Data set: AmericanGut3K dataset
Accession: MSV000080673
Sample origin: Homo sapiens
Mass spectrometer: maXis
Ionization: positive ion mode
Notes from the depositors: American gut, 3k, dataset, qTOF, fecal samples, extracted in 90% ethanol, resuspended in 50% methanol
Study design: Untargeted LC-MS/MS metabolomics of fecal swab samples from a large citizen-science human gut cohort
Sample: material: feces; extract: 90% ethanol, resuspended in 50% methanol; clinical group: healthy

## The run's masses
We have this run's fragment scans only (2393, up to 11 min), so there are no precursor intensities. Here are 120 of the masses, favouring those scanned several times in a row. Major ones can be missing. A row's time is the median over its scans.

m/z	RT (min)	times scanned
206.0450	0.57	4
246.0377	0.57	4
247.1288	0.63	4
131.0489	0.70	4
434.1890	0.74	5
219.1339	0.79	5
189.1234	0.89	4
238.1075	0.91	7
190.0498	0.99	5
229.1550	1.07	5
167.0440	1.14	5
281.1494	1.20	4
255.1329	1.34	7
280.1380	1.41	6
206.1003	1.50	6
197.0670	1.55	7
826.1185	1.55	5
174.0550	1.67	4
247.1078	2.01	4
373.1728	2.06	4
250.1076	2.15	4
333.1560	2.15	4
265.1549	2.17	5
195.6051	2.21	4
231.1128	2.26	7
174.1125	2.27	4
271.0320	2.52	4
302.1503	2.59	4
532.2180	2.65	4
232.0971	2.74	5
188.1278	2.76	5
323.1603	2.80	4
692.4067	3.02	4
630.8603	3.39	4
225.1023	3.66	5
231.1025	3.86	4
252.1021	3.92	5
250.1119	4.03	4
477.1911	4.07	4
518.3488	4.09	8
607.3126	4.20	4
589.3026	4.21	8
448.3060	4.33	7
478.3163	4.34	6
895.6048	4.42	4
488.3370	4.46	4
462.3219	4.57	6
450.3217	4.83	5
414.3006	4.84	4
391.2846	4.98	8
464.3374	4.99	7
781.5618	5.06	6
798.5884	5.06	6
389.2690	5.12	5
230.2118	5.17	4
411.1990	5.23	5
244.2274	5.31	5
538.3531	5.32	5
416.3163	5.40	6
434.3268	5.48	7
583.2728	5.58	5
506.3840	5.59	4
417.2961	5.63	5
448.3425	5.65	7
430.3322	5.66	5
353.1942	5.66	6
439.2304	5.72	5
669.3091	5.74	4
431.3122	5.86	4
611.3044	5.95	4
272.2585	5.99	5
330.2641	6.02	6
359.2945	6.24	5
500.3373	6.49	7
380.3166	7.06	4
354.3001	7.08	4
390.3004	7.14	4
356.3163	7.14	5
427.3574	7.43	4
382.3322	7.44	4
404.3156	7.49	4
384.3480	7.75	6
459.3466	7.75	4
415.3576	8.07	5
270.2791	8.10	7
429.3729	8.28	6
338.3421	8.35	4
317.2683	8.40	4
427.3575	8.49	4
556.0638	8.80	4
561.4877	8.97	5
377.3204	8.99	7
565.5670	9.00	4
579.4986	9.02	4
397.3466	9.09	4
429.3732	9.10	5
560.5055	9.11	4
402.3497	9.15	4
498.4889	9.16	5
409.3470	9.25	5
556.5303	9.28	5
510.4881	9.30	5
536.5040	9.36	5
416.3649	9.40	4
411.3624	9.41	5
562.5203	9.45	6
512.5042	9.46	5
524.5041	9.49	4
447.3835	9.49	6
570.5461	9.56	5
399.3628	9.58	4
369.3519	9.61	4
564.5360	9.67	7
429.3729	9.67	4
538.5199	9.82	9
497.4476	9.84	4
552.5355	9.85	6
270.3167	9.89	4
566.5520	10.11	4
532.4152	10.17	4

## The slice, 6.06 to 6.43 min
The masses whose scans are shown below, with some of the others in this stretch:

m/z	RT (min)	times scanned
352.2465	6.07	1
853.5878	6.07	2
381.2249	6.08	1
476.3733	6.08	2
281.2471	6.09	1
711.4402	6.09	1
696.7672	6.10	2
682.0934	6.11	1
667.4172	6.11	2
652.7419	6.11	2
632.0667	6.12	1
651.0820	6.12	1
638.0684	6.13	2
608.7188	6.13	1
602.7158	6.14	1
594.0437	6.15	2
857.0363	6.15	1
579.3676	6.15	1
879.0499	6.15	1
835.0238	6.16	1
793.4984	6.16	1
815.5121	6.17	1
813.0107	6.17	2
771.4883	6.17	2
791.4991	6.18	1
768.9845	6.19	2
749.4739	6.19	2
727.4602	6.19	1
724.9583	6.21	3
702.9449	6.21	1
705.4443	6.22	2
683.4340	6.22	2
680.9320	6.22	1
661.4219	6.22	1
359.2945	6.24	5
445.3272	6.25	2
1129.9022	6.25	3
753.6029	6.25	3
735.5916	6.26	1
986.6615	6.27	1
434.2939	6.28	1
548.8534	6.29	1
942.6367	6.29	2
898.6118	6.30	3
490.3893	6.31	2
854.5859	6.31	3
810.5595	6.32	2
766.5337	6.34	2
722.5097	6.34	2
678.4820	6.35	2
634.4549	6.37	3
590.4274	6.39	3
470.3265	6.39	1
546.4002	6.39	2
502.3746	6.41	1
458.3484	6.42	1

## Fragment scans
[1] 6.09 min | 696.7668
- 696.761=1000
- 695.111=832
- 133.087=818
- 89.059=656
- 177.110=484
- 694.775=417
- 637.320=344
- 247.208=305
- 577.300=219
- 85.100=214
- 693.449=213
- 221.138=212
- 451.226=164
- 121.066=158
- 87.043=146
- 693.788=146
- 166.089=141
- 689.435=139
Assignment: Fragments with one fitting formula: 89.059 C4H9O2+, 87.043 C4H7O2+.

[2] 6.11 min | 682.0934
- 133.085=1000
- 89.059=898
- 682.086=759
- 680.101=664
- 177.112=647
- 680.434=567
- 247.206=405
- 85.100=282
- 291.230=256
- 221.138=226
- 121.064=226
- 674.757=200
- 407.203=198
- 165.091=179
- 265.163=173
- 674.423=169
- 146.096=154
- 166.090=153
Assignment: Fragments with one fitting formula: 165.091 C10H13O2+, 146.096 C10H12N+, 133.085 C6H13O3+, 121.064 C8H9O+, 85.100 C6H13+.

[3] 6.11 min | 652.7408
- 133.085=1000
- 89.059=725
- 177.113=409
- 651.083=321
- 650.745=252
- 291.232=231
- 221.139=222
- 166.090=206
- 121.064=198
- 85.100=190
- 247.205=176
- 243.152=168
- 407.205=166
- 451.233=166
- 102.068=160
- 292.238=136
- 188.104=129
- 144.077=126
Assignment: Fragments with one fitting formula: 144.077 C5H10N3O2+.

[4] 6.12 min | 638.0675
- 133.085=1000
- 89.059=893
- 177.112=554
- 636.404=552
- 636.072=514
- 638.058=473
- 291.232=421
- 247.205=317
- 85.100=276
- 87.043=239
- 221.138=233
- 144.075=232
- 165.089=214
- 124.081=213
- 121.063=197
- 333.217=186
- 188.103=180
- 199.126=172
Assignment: Fragments with one fitting formula: 133.085 C6H13O3+, 89.059 C4H9O2+.

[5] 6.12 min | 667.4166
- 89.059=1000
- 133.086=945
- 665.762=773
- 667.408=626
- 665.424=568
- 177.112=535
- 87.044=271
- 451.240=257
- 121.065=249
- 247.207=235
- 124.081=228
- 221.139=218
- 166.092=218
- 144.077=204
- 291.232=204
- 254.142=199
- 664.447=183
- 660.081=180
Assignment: Fragments with one fitting formula: 133.086 C6H13O3+, 121.065 C8H9O+, 89.059 C4H9O2+, 87.044 C4H7O2+.

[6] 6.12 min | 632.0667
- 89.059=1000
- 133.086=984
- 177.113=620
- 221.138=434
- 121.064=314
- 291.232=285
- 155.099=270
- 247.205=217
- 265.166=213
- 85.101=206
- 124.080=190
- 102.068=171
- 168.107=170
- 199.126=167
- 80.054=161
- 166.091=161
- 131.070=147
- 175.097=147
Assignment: Fragments with one fitting formula: 133.086 C6H13O3+, 131.070 C6H11O3+, 121.064 C8H9O+, 85.101 C6H13+.

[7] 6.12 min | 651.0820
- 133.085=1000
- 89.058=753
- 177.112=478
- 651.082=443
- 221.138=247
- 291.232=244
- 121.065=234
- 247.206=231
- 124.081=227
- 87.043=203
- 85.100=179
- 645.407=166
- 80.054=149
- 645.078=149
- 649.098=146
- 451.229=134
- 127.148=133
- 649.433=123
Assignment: Fragments with one fitting formula: 127.148 C9H19+, 121.065 C8H9O+.

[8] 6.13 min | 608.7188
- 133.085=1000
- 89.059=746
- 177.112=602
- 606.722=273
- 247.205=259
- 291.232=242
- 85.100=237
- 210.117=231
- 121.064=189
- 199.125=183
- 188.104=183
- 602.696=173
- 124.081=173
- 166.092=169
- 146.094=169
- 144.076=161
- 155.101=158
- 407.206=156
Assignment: Fragments with one fitting formula: 144.076 C5H10N3O2+, 133.085 C6H13O3+, 121.064 C8H9O+, 89.059 C4H9O2+.

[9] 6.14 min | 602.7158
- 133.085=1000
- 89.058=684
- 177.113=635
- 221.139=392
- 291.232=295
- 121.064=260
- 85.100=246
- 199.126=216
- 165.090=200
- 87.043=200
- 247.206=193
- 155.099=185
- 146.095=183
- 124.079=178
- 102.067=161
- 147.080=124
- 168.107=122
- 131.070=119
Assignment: Fragments with one fitting formula: 133.085 C6H13O3+, 131.070 C6H11O3+, 121.064 C8H9O+.

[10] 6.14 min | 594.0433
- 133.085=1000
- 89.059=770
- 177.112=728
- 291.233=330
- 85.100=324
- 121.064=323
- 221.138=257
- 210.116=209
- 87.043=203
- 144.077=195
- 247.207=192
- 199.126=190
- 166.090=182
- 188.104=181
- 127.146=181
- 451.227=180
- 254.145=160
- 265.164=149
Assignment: Fragments with one fitting formula: 144.077 C5H10N3O2+, 133.085 C6H13O3+.

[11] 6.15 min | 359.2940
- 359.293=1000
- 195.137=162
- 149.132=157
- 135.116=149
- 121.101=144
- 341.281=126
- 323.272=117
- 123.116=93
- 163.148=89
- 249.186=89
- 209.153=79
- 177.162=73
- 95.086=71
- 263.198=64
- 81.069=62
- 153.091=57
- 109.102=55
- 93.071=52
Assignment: [M+H-H2O]+ of C24H40O3; best candidate, uncertain: Lithocholic acid, CC(CCC(=O)O)C1CCC2C3CCC4CC(O)CCC4(C)C3CCC12C. Likely class: Steroids and steroid derivatives.
Ranked candidates for C24H40O3 [M+H-H2O]+:
Lithocholic acid, CC(CCC(=O)O)C1CCC2C3CCC4CC(O)CCC4(C)C3CCC12C (0.51)
CC(CCC(=O)O)C1CCC2C3CCC4(O)CCCCC4(C)C3CCC12C (0.04)
CC(CCC(=O)O)C1CCC2C3CCC4CCCC(O)C4(C)C3CCC12C (0.04)
none of these (0.41)
Peaks:
81.069 C6H9+
93.071 C7H9+
95.086 C7H11+
109.102 C8H13+
121.101 C9H13+
123.116 C9H15+
135.116 C10H15+
149.132 C11H17+
153.091 C9H13O2+
163.148 C12H19+
195.137 C12H19O2+
209.153 C13H21O2+
323.272 C24H35+ (2 H2O lost)
359.293 C24H39O2+ precursor

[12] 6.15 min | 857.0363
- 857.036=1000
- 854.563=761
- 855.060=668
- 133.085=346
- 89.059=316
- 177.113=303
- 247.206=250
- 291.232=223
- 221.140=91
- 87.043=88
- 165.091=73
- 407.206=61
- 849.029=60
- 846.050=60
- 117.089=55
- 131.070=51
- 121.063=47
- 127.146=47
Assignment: Fragments with one fitting formula: 165.091 C10H13O2+, 133.085 C6H13O3+, 131.070 C6H11O3+, 89.059 C4H9O2+.

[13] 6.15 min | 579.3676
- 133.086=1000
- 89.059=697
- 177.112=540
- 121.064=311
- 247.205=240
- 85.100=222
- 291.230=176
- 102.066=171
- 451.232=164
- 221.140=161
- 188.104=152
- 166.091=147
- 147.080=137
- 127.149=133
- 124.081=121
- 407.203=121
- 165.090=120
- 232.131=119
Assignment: Fragments with one fitting formula: 147.080 C10H11O+, 133.086 C6H13O3+, 121.064 C8H9O+, 102.066 C3H8N3O+.

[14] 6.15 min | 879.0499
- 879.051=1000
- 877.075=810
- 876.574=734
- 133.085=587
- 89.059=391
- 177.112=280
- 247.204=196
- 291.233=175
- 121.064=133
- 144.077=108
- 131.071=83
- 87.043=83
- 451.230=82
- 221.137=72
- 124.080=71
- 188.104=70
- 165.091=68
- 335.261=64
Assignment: Fragments with one fitting formula: 165.091 C10H13O2+, 144.077 C5H10N3O2+, 133.085 C6H13O3+, 87.043 C4H7O2+.

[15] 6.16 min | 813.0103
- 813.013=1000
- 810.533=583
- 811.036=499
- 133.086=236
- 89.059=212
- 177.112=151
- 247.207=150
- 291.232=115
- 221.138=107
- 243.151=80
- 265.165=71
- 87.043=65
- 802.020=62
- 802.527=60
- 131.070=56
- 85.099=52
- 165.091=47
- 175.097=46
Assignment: Fragments with one fitting formula: 133.086 C6H13O3+, 131.070 C6H11O3+, 89.059 C4H9O2+.

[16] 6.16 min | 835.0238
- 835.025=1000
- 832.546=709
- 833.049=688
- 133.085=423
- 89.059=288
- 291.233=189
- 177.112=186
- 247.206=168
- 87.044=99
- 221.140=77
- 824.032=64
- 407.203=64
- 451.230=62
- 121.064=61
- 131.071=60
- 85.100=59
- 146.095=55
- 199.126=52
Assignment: Fragments with one fitting formula: 133.085 C6H13O3+, 121.064 C8H9O+, 89.059 C4H9O2+, 87.044 C4H7O2+.

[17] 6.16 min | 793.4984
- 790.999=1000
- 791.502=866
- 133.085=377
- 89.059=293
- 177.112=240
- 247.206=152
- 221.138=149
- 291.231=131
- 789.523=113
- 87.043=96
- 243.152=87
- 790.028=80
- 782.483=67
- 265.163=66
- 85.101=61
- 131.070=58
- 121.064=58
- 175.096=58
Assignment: Fragments with one fitting formula: 133.085 C6H13O3+, 131.070 C6H11O3+, 121.064 C8H9O+, 85.101 C6H13+.

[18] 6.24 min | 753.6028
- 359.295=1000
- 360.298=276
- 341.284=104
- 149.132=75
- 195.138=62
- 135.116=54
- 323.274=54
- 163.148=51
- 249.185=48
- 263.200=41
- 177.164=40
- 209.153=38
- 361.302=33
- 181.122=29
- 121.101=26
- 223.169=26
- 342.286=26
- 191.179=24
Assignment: Appears at about the same time as scan 11, and together they fit one molecule, C24H40O3, as [M+H-H2O]+ there and [2M+H]+ here. So this ion is probably C48H81O6+.
Peaks:
135.116 C10H15+
149.132 C11H17+
163.148 C12H19+
195.138 C12H19O2+
249.185 C16H25O2+
263.200 C17H27O2+
341.284 C24H37O+
359.295 C24H39O2+

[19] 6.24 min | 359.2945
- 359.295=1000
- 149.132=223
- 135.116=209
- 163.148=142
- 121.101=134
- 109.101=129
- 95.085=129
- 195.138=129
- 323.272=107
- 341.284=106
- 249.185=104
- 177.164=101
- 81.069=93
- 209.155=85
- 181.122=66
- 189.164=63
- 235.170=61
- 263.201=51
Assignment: Composition C24H39O2+; not identified further. Likely class: Steroids and steroid derivatives. May be an in-source fragment.
Peaks:
81.069 C6H9+
95.085 C7H11+
109.101 C8H13+
121.101 C9H13+
135.116 C10H15+
149.132 C11H17+
163.148 C12H19+
177.164 C13H21+
181.122 C11H17O2+
189.164 C14H21+
195.138 C12H19O2+
263.201 C17H27O2+ (C7H12 lost)
323.272 C24H35+ (2 H2O lost)
341.284 C24H37O+ (H2O lost)
359.295 C24H39O2+ precursor

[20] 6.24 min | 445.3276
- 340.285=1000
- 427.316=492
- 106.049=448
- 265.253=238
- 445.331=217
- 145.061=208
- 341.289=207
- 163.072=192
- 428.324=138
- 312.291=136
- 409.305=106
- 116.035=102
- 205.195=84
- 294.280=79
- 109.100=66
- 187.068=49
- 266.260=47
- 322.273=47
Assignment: Ion C23H45N2O6+, likely [M+H]+ of C23H44N2O6; structure open.
Ranked candidates for C23H44N2O6 [M+H]+:
CCCCCCCCCCCCCCCC(O)CC(=O)NCC(=O)NC(CO)C(=O)O (in silico) (0.14)
none of these (0.86)
Peaks:
106.049 C3H8NO3+
116.035 C4H6NO3+
145.061 C5H9N2O3+
163.072 C5H11N2O4+
205.195 C15H25+
322.273 C20H36NO2+
340.285 C20H38NO3+
409.305 C23H41N2O4+ (2 H2O lost)
427.316 C23H43N2O5+ (H2O lost)
445.331 C23H45N2O6+ precursor

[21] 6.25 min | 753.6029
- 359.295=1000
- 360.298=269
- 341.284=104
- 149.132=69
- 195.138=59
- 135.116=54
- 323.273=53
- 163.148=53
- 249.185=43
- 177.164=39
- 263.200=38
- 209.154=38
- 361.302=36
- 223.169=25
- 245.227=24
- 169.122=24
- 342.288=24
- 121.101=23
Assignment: Comes out with scan 11, and together they fit one molecule, C24H40O3, as [M+H-H2O]+ there and [2M+H]+ here. So this ion is probably C48H81O6+.
Peaks:
135.116 C10H15+
149.132 C11H17+
163.148 C12H19+
195.138 C12H19O2+
249.185 C16H25O2+
323.273 C24H35+
341.284 C24H37O+
359.295 C24H39O2+

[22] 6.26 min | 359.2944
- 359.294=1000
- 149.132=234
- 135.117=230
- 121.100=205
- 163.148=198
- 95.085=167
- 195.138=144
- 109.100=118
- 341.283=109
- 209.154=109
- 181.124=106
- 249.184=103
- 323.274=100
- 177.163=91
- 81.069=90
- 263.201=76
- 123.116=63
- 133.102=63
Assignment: Composition C24H39O2+; not identified further. Likely class: Steroids and steroid derivatives. May be an in-source fragment.
Peaks:
81.069 C6H9+
95.085 C7H11+
109.100 C8H13+
121.100 C9H13+
123.116 C9H15+
135.117 C10H15+
149.132 C11H17+
163.148 C12H19+
177.163 C13H21+
195.138 C12H19O2+
209.154 C13H21O2+
249.184 C16H25O2+
263.201 C17H27O2+ (C7H12 lost)
341.283 C24H37O+ (H2O lost)
359.294 C24H39O2+ precursor

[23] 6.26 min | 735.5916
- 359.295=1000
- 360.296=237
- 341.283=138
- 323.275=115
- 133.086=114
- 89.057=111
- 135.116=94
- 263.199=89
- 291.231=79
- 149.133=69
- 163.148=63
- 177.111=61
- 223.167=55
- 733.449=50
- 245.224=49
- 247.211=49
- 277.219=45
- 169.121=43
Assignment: Tentative composition C48H79O5+.

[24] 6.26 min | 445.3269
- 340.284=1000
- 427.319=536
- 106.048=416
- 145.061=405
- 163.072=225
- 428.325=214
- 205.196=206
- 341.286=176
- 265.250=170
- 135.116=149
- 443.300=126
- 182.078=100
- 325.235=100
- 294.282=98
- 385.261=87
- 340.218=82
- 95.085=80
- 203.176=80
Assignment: Fragments with one fitting formula: 145.061 C5H9N2O3+, 135.116 C10H15+.

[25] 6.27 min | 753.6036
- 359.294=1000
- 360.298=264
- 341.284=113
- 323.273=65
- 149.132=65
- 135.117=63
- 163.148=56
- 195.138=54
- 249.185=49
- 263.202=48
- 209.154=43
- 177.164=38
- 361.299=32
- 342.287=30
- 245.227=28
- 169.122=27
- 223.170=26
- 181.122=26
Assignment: Comes out with scan 11, and together they fit one molecule, C24H40O3, as [M+H-H2O]+ there and [2M+H]+ here. That would make the ion C48H81O6+.
Peaks:
135.117 C10H15+
149.132 C11H17+
163.148 C12H19+
195.138 C12H19O2+
209.154 C13H21O2+
249.185 C16H25O2+
323.273 C24H35+
341.284 C24H37O+
359.294 C24H39O2+

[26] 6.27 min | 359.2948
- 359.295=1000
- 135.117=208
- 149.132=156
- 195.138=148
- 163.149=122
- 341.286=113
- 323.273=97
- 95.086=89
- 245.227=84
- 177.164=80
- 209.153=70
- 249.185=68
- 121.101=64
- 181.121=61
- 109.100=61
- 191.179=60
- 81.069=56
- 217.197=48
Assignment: Composition C24H39O2+; not identified further. Likely class: Steroids and steroid derivatives. May be an in-source fragment.
Peaks:
81.069 C6H9+
95.086 C7H11+
109.100 C8H13+
121.101 C9H13+
135.117 C10H15+
149.132 C11H17+
163.149 C12H19+
177.164 C13H21+
181.121 C11H17O2+
191.179 C14H23+
195.138 C12H19O2+
209.153 C13H21O2+
245.227 C18H29+
249.185 C16H25O2+
323.273 C24H35+ (2 H2O lost)
359.295 C24H39O2+ precursor

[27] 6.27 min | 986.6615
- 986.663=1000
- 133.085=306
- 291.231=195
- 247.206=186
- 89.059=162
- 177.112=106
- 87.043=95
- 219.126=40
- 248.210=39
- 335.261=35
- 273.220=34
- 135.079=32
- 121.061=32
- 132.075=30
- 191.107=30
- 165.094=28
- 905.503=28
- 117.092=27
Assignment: Not annotated.

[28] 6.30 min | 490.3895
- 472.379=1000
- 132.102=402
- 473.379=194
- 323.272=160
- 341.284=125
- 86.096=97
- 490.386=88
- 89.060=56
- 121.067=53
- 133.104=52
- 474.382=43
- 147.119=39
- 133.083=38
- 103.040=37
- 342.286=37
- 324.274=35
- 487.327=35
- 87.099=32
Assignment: Ion C30H52NO4+, likely [M+H]+ of C30H51NO4; structure open. Likely class: Steroids and steroid derivatives.
Ranked candidates for C30H51NO4 [M+H]+:
leucinolithocholic acid, CC(C)CC(NC(=O)CCC(C)C1CCC2C3CCC4CC(O)CCC4(C)C3CCC12C)C(=O)O (0.06)
isoleucinolithocholic acid, CCC(C)C(NC(=O)CCC(C)C1CCC2C3CCC4CC(O)CCC4(C)C3CCC12C)C(=O)O (0.04)
none of these (0.90)
Peaks:
86.096 C5H12N+
132.102 C6H14NO2+
341.284 C24H37O+
472.379 C30H50NO3+ (H2O lost)
490.386 C30H52NO4+ precursor

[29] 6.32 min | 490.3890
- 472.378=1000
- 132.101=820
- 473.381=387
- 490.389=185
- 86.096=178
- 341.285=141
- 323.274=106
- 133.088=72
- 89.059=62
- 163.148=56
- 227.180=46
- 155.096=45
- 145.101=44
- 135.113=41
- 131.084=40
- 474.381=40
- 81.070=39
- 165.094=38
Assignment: Ion C30H52NO4+, likely [M+H]+ of C30H51NO4; structure open. Likely class: Steroids and steroid derivatives.
Ranked candidates for C30H51NO4 [M+H]+:
leucinolithocholic acid, CC(C)CC(NC(=O)CCC(C)C1CCC2C3CCC4CC(O)CCC4(C)C3CCC12C)C(=O)O (0.06)
isoleucinolithocholic acid, CCC(C)C(NC(=O)CCC(C)C1CCC2C3CCC4CC(O)CCC4(C)C3CCC12C)C(=O)O (0.04)
none of these (0.90)
Peaks:
86.096 C5H12N+
132.101 C6H14NO2+
145.101 C11H13+
163.148 C12H19+
227.180 C17H23+
472.378 C30H50NO3+ (H2O lost)
490.389 C30H52NO4+ precursor

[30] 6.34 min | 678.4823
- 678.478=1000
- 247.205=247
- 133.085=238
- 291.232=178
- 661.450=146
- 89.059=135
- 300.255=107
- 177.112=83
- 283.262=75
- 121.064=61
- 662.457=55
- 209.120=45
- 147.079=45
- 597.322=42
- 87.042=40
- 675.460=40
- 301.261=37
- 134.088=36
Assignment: Ion C35H68NO11+, likely [M+NH4]+ of C35H64O11; structure open.
Ranked candidates for C35H64O11 [M+NH4]+:
CCCCCCCCCc1ccc(OCCOCCOCCOCCOCCOCCOCCOCCOCCOCCO)cc1 (0.38)
CCCCCCCCCc1ccccc1OCCOCCOCCOCCOCCOCCOCCOCCOCCOCCO (0.05)
CC(C)CCCCCCc1ccc(OCCOCCOCCOCCOCCOCCOCCOCCOCCOCCO)cc1 (0.04)
CC(C)C(C)CC(C)(C)c1ccc(OCCOCCOCCOCCOCCOCCOCCOCCOCCOCCO)cc1 (0.03)
none of these (0.50)
Peaks:
89.059 C4H9O2+
121.064 C8H9O+
133.085 C6H13O3+
177.112 C8H17O4+
209.120 C15H15N+•
247.205 C17H27O+
283.262 C18H35O2+
291.232 C19H31O2+
661.450 C35H65O11+ (NH3 lost)
678.478 C35H68NO11+ precursor

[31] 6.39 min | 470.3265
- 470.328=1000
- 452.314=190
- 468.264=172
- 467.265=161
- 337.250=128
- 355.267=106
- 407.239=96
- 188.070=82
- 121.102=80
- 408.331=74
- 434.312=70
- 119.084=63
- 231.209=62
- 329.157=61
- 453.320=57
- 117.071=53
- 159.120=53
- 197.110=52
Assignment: Tentative composition C29H44NO4+.

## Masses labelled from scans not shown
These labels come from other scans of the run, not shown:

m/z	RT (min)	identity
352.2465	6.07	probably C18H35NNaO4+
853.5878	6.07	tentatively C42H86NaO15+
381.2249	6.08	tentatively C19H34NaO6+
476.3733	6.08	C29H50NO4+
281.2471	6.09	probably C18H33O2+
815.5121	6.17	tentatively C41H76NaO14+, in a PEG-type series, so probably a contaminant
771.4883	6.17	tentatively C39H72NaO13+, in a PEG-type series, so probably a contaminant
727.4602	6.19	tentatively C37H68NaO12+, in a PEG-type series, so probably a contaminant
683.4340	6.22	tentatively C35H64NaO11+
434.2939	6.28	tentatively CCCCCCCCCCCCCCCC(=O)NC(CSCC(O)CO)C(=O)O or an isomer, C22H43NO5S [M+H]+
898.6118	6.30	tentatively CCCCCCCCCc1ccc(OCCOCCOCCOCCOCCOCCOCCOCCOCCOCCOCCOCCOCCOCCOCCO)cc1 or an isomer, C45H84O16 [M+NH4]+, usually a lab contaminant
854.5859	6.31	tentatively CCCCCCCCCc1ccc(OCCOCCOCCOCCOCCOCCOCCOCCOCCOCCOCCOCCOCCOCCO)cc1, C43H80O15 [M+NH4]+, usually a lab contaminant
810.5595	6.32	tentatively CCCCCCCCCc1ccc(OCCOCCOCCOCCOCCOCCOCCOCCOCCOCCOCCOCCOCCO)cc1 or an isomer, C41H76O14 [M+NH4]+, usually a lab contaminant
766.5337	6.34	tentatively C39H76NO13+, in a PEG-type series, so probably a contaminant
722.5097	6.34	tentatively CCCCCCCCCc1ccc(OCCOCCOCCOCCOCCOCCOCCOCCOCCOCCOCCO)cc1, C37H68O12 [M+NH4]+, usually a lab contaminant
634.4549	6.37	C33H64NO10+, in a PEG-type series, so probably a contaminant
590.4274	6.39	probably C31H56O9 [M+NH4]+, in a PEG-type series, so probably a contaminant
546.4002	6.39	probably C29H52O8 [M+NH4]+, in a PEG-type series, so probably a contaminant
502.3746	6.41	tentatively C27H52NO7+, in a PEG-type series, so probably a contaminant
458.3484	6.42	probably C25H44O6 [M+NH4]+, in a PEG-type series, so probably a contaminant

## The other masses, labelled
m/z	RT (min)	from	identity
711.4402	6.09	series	probably a PEG-type polymer or detergent, one of a series with steps of C2H4O
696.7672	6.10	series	probably a PEG-type polymer or detergent, one of a series with steps of C2H4O
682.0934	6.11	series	probably a PEG-type polymer or detergent, one of a series with steps of C2H4O
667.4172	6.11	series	probably a PEG-type polymer or detergent, one of a series with steps of C2H4O
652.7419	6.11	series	probably a PEG-type polymer or detergent, one of a series with steps of C2H4O
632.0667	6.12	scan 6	unlabelled
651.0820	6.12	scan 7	unlabelled
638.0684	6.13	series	probably a PEG-type polymer or detergent, one of a series with steps of C2H4O
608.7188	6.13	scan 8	unlabelled
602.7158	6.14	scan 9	unlabelled
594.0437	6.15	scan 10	unlabelled
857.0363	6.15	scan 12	unlabelled
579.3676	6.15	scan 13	unlabelled
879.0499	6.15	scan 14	unlabelled
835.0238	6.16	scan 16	unlabelled
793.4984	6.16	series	probably a PEG-type polymer or detergent, one of a series with steps of C2H4O
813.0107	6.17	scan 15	unlabelled
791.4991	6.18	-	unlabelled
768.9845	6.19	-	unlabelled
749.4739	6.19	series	probably a PEG-type polymer or detergent, one of a series with steps of C2H4O
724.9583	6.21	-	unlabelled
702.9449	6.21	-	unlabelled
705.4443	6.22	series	probably a PEG-type polymer or detergent, one of a series with steps of C2H4O
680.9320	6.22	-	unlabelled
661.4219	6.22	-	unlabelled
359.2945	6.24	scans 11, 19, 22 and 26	tentatively Lithocholic acid, C24H40O3 [M+H-H2O]+
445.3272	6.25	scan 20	probably C23H44N2O6 [M+H]+
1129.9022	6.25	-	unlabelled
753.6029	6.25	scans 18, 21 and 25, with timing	probably [2M+H]+ of the molecule that gives 359.2945 (tentatively Lithocholic acid)
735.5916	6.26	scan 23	tentatively C48H79O5+
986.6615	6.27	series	probably a PEG-type polymer or detergent, one of a series with steps of C2H4O
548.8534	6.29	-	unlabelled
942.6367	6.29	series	probably a PEG-type polymer or detergent, one of a series with steps of C2H4O
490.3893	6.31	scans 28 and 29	probably C30H51NO4 [M+H]+
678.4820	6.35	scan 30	probably C35H64O11 [M+NH4]+, in a PEG-type series, so probably a contaminant
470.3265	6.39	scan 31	tentatively C29H44NO4+

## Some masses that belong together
- At 6.24 min, 2 masses probably come from one molecule, tentatively Lithocholic acid (C24H40O3): 359.2945 [M+H-H2O]+ and 753.6029 [2M+H]+.